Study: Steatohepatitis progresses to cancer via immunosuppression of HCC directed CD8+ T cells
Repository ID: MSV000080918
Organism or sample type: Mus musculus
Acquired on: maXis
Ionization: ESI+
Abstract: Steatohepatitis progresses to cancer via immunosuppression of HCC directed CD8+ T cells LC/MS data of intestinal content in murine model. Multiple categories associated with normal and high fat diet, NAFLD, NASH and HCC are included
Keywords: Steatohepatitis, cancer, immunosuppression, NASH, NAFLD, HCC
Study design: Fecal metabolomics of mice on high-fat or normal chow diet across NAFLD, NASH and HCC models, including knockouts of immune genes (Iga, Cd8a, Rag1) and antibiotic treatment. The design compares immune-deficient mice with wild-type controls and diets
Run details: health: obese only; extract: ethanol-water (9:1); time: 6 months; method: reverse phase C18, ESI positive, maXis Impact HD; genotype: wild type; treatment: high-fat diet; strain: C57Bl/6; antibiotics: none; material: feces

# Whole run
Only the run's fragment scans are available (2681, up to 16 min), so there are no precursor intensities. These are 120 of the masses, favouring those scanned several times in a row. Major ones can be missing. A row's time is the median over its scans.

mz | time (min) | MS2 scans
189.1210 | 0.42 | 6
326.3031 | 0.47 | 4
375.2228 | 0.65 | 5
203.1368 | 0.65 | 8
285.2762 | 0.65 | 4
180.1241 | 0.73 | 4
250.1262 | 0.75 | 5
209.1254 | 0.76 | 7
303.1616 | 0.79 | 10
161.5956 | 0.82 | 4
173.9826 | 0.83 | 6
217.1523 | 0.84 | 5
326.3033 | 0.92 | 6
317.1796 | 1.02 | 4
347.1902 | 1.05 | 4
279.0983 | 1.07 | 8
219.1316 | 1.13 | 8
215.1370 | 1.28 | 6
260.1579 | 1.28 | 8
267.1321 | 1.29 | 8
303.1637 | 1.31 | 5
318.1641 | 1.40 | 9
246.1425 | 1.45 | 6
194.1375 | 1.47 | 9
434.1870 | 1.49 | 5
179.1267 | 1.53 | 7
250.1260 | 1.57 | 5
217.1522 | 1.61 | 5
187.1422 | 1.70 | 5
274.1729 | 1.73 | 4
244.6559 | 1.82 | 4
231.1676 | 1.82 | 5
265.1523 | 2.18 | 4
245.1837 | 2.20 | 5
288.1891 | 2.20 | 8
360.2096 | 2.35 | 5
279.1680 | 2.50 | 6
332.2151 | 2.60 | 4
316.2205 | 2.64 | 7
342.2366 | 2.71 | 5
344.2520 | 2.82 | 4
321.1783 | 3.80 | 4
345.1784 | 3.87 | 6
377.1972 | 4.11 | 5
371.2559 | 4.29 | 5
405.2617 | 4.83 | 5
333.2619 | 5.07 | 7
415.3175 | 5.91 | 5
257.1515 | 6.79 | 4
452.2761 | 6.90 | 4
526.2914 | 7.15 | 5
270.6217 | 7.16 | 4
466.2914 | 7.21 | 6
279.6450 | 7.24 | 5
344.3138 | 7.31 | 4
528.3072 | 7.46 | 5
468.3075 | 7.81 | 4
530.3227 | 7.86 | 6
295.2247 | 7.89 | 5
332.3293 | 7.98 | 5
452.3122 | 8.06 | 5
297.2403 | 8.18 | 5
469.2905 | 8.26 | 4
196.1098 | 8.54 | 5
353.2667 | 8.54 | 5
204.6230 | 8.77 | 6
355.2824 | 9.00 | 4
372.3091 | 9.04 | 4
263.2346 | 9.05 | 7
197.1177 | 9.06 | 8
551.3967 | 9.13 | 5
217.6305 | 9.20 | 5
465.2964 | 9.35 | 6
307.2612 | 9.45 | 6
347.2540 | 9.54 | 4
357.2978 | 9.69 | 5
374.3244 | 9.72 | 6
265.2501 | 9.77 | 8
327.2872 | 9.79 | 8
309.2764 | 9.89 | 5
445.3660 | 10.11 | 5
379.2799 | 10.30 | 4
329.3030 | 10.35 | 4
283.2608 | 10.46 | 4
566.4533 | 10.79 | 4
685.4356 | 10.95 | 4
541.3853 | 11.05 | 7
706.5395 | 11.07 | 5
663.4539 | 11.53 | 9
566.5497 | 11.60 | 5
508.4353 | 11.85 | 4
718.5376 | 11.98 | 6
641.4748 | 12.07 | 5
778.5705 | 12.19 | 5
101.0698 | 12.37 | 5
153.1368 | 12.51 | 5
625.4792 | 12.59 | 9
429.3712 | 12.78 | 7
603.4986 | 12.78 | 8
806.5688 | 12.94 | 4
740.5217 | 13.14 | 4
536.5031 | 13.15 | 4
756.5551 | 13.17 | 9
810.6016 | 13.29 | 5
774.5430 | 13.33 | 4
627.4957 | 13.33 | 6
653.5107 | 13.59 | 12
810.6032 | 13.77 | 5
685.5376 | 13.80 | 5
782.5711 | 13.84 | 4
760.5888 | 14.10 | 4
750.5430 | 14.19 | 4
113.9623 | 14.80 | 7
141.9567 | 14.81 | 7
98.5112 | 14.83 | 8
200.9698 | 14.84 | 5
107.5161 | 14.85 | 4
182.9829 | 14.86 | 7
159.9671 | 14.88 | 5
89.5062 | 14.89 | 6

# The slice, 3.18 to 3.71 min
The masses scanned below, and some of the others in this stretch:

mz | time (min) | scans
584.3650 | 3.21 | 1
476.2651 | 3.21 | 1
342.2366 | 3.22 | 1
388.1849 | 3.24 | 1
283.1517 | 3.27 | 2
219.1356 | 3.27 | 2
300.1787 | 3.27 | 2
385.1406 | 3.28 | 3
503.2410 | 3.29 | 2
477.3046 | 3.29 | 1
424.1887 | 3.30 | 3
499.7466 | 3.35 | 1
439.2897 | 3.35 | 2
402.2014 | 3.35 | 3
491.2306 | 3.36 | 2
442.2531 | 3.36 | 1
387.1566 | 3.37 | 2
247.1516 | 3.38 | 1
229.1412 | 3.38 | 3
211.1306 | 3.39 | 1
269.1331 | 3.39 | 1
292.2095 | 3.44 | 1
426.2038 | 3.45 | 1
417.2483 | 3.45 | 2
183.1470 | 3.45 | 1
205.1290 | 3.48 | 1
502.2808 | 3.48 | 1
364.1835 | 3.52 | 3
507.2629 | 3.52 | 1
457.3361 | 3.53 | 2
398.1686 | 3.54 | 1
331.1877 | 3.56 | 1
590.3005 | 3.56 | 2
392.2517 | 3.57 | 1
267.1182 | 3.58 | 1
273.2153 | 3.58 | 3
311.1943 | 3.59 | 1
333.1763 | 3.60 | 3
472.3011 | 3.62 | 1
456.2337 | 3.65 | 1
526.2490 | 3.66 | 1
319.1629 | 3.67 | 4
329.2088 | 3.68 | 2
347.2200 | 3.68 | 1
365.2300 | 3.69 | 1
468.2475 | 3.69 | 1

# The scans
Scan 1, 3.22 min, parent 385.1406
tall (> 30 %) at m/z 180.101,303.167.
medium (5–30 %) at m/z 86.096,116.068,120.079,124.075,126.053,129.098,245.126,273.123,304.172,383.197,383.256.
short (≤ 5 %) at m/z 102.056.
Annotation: Small ions: 116.068 C5H10NO2+, 86.096 C5H12N+. Candidate ion formulas, none certain: C17H25N2O6S+ 0.12.

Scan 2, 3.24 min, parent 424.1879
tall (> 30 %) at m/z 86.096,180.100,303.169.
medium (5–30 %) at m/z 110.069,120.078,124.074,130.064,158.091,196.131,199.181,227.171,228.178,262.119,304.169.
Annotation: Small ions: 130.064 C9H8N+, 86.096 C5H12N+. Possible markers: 86.096 (leucine or isoleucine immonium). Candidate ion formulas, none certain: C20H30N3O5S+ 0.10.

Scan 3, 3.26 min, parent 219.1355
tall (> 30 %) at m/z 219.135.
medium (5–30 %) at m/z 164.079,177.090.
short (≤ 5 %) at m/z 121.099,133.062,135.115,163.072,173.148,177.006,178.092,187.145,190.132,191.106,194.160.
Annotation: Tentative composition C14H19O2+. A better scan would help confirm this.

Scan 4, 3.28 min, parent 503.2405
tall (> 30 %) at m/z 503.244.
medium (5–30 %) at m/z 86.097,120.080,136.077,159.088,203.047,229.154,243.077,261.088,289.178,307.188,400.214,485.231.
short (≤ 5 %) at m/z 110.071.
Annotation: Small ions: 120.080 C8H10N+. Possible markers: 120.080 (phenylalanine immonium).

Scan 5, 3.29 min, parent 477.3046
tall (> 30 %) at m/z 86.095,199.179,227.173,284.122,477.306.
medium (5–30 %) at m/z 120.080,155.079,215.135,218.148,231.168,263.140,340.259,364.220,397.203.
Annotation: Small ions: 120.080 C8H10N+, 86.095 C5H12N+. Possible markers: 120.080 (phenylalanine immonium), 86.095 (leucine or isoleucine immonium).

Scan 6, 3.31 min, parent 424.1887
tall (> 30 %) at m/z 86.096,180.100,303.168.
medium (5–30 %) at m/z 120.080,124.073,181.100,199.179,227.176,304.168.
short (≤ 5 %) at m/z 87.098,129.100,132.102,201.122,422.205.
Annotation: Small ions: 120.080 C8H10N+, 86.096 C5H12N+. Possible markers: 86.096 (leucine or isoleucine immonium). Candidate ion formulas, none certain: C20H30N3O5S+ 0.11.

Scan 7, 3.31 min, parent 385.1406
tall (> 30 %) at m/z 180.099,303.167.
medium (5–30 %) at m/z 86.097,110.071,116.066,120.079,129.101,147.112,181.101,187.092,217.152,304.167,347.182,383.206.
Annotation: Small ions: 86.097 C5H12N+. Possible markers: 86.097 (leucine or isoleucine immonium).

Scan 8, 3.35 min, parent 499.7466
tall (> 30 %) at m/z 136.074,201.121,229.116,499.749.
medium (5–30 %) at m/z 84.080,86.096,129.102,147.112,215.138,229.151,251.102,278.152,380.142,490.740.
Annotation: Small ions: 86.096 C5H12N+, 84.080 C5H10N+. Possible markers: 86.096 (leucine or isoleucine immonium).

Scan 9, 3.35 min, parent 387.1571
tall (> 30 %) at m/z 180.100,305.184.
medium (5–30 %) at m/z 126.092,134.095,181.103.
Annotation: Candidate ion formulas, none certain: C17H27N2O6S+ 0.14.

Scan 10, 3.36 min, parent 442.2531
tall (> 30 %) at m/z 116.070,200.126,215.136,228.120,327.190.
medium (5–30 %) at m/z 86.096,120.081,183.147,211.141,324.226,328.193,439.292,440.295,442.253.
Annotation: Tentatively COC(=O)CCC(=O)NC(CC(C)C)C(=O)NC(C(=O)N1CCCC1C(=O)O)C(C)C or a related isomer (C21H35N3O7, [M+H]+). Class: Carboxylic acids and derivatives.
Peaks:
- 442.253: C21H36N3O7+ precursor
- 327.190: C16H27N2O5+
- 324.226: C17H30N3O3+
- 228.120: C11H18NO4+
- 215.136: C10H19N2O3+
- 211.141: C11H19N2O2+
- 200.126: C10H18NO3+
- 183.147: C10H19N2O+
- 120.081: C8H10N+
- 116.070: C5H10NO2+
- 86.096: C5H12N+
Structure candidates for C21H35N3O7 [M+H]+, most likely first:
- COC(=O)CCC(=O)NC(CC(C)C)C(=O)NC(C(=O)N1CCCC1C(=O)O)C(C)C (0.11)
- CC(C)CC(NC(=O)CCCC(=O)O)C(=O)NC(C(=O)N1CCCC1C(=O)O)C(C)C (in silico) (0.03)
- something else (0.86)

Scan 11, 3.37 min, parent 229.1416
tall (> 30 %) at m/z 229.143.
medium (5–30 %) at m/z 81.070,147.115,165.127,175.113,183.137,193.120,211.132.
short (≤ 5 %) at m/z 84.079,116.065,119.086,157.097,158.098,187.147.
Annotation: Precursor loses 2 H2O to 193.120. Small ions: 165.127 C11H17O+, 84.079 C5H10N+, 81.070 C6H9+. Possible markers: 84.079 (lysine or pipecolate immonium).

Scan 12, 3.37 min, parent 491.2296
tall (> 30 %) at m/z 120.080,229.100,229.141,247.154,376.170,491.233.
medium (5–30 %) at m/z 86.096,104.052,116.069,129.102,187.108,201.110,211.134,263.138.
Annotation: Small ions: 129.102 C6H13N2O+, 120.080 C8H10N+, 116.069 C5H10NO2+, 86.096 C5H12N+. Possible markers: 120.080 (phenylalanine immonium), 86.096 (leucine or isoleucine immonium).

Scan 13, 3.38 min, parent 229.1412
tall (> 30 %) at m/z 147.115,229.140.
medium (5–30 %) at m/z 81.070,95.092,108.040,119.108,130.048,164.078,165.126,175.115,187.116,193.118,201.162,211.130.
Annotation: Tentative composition C12H21O4+.

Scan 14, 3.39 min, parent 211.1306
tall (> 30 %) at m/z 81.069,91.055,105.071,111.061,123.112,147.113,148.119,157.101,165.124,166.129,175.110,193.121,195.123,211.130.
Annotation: Tentative composition C12H19O3+. A better scan would help confirm this. Much of the strong signal is not assigned to this ion.

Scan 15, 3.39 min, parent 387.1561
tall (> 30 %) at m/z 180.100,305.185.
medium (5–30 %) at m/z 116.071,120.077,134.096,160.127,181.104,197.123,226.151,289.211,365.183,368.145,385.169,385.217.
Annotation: Small ions: 134.096 C9H12N+, 116.071 C5H10NO2+.

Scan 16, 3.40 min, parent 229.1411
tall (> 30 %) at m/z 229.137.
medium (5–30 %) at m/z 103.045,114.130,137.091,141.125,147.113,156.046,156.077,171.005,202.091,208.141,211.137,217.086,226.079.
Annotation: No confident match or formula.

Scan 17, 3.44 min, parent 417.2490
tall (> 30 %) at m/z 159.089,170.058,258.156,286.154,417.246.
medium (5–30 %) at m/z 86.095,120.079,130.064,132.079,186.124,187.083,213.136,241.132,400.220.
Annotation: Ion C22H33N4O4+, likely [M+H]+ of C22H32N4O4; structure open.
Peaks:
- 417.246: C22H33N4O4+ precursor
- 400.220: C22H30N3O4+ (loss of NH3)
- 258.156: C15H20N3O+
- 241.132: C15H17N2O+
- 213.136: C14H17N2+
- 187.083: C11H11N2O+
- 186.124: C13H16N+
- 170.058: C11H8NO+
- 159.089: C10H11N2+
- 132.079: C9H10N+
- 130.064: C9H8N+
- 120.079: C8H10N+
- 86.095: C5H12N+
Structure candidates for C22H32N4O4 [M+H]+, most likely first:
- CC(C)CC(NC(=O)C(NC(=O)C(N)Cc1c[nH]c2ccccc12)C(C)C)C(=O)O (0.14)
- CCC(C)C(NC(=O)C(NC(=O)C(N)Cc1c[nH]c2ccccc12)C(C)C)C(=O)O (0.10)
- something else (0.76)

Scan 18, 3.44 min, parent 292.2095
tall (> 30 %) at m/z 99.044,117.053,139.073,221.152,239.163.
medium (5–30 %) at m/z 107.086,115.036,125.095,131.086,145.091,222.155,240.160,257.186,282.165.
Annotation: Tentative composition C14H30NO5+.

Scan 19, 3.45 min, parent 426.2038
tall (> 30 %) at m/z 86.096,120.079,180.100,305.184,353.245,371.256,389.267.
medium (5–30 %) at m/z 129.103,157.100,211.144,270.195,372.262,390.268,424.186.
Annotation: Small ions: 86.096 C5H12N+. Possible markers: 86.096 (leucine or isoleucine immonium).

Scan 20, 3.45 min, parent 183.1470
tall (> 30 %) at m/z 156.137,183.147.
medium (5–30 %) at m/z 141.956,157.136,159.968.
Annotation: Ion C10H19N2O+, likely [M+H]+ of C10H18N2O; structure open. A better scan would help confirm this.
Peaks:
- 183.147: C10H19N2O+ precursor
- 156.137: C9H18NO+ (loss of HCN)

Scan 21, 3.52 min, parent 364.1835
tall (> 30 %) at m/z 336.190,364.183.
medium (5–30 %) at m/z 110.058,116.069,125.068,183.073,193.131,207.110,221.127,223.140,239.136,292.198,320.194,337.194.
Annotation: Tentative composition C18H26N3O5+. A better scan would help confirm this.
Peaks:
- 364.183: C18H26N3O5+ precursor
- 336.190: C17H26N3O4+ (loss of CO)
- 320.194: C17H26N3O3+ (loss of CO2)
- 292.198: C16H26N3O2+ (loss of C2O3)
- 239.136: C12H19N2O3+
- 221.127: C12H17N2O2+
- 207.110: C11H15N2O2+
- 193.131: C11H17N2O+
- 183.073: C8H11N2O3+
- 125.068: C6H9N2O+
- 116.069: C5H10NO2+
- 110.058: C6H8NO+

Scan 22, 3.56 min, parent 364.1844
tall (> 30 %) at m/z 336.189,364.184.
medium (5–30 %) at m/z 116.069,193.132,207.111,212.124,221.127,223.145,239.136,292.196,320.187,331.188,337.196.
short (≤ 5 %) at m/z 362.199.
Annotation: Tentative composition C18H26N3O5+. A better scan would help confirm this.
Peaks:
- 364.184: C18H26N3O5+ precursor
- 336.189: C17H26N3O4+ (loss of CO)
- 239.136: C12H19N2O3+
- 223.145: C17H19+
- 221.127: C12H17N2O2+
- 212.124: C11H18NO3+
- 207.111: C11H15N2O2+
- 193.132: C11H17N2O+
- 116.069: C5H10NO2+

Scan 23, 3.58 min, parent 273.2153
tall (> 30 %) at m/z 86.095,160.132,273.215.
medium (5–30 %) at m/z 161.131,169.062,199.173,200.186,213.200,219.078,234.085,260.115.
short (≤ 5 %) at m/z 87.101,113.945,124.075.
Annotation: Ion C14H29N2O3+, likely [M+H]+ of C14H28N2O3; structure open. A better scan would help confirm this.
Peaks:
- 273.215: C14H29N2O3+ precursor
- 161.131: C12H17+
- 160.132: C8H18NO2+
- 124.075: C7H10NO+
- 86.095: C5H12N+

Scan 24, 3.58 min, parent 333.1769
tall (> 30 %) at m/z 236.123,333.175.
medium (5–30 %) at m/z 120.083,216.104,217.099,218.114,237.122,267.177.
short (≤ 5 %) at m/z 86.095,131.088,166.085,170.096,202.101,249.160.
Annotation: Tentative composition C16H26N2NaO4+. A better scan would help confirm this.
Peaks:
- 333.175: C16H26N2NaO4+ precursor
- 236.123: C11H19NNaO3+ (loss of C5H7NO)
- 170.096: C12H12N+
- 166.085: C9H12NO2+
- 86.095: C5H12N+

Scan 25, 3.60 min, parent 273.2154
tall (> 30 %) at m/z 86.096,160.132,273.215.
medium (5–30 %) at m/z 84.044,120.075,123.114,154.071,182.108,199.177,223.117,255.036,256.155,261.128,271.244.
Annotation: Ion C14H29N2O3+, likely [M+H]+ of C14H28N2O3; structure open. A better scan would help confirm this.
Peaks:
- 273.215: C14H29N2O3+ precursor
- 199.177: C11H23N2O+ (loss of C3H6O2)
- 160.132: C8H18NO2+
- 123.114: C9H15+
- 86.096: C5H12N+
- 84.044: C4H6NO+

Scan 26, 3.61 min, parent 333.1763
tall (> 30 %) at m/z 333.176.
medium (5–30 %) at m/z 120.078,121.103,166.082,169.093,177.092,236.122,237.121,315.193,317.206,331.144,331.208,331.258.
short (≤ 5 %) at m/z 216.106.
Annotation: Tentative composition C16H26N2NaO4+. A better scan would help confirm this.

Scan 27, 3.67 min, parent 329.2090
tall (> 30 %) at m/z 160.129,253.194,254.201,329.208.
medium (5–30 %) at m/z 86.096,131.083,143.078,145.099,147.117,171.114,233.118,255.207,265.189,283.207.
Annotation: Small ions: 86.096 C5H12N+. Possible markers: 86.096 (leucine or isoleucine immonium).

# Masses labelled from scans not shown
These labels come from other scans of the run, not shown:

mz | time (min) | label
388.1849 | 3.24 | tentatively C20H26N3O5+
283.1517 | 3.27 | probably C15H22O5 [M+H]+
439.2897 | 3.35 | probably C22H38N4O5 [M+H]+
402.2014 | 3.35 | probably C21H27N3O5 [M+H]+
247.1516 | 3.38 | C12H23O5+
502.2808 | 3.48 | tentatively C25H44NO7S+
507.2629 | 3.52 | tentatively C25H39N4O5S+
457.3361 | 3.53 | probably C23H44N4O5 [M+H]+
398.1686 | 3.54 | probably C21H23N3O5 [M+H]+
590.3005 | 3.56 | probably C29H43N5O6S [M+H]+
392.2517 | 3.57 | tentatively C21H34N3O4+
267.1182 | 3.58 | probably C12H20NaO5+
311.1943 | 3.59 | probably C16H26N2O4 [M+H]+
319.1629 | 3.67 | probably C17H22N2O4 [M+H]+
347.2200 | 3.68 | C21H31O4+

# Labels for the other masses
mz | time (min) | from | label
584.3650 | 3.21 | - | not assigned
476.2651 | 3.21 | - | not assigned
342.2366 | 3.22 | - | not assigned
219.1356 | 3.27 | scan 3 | tentatively C14H19O2+
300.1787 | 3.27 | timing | probably [M+NH4]+ of the molecule that gives 283.1517 (C15H22O5)
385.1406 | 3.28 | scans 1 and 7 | not assigned
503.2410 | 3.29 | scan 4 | not assigned
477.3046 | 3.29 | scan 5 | not assigned
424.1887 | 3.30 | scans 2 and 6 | not assigned
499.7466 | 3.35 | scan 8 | not assigned
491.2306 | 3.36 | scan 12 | not assigned
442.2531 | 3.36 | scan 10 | tentatively COC(=O)CCC(=O)NC(CC(C)C)C(=O)NC(C(=O)N1CCCC1C(=O)O)C(C)C or an isomer, C21H35N3O7 [M+H]+
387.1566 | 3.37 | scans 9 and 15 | not assigned
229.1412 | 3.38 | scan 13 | tentatively C12H21O4+
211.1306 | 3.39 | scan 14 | tentatively C12H19O3+ (the spectrum may be mixed)
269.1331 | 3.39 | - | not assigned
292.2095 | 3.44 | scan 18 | tentatively C14H30NO5+
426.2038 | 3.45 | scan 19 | not assigned
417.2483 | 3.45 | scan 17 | probably C22H32N4O4 [M+H]+
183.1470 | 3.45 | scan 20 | probably C10H18N2O [M+H]+
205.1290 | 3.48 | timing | probably [M+Na]+ of the molecule that gives 183.1470 (C10H18N2O)
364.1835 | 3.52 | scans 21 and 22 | tentatively C18H26N3O5+
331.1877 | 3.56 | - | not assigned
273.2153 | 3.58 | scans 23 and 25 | probably C14H28N2O3 [M+H]+
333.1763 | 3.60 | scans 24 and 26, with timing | probably [M+Na]+ of the molecule that gives 311.1943 (C16H26N2O4)
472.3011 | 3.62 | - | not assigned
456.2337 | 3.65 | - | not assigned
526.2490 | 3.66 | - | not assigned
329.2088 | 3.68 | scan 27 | not assigned
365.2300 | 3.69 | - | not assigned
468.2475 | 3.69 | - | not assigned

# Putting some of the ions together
- At 3.27 min, 2 masses probably come from one molecule, C15H22O5: 283.1517 [M+H]+ and 300.1787 [M+NH4]+.
- At 3.45 min, 2 masses probably come from one molecule, C10H18N2O: 183.1470 [M+H]+ and 205.1290 [M+Na]+.
- At 3.59 min, 2 masses probably come from one molecule, C16H26N2O4: 311.1943 [M+H]+ and 333.1763 [M+Na]+.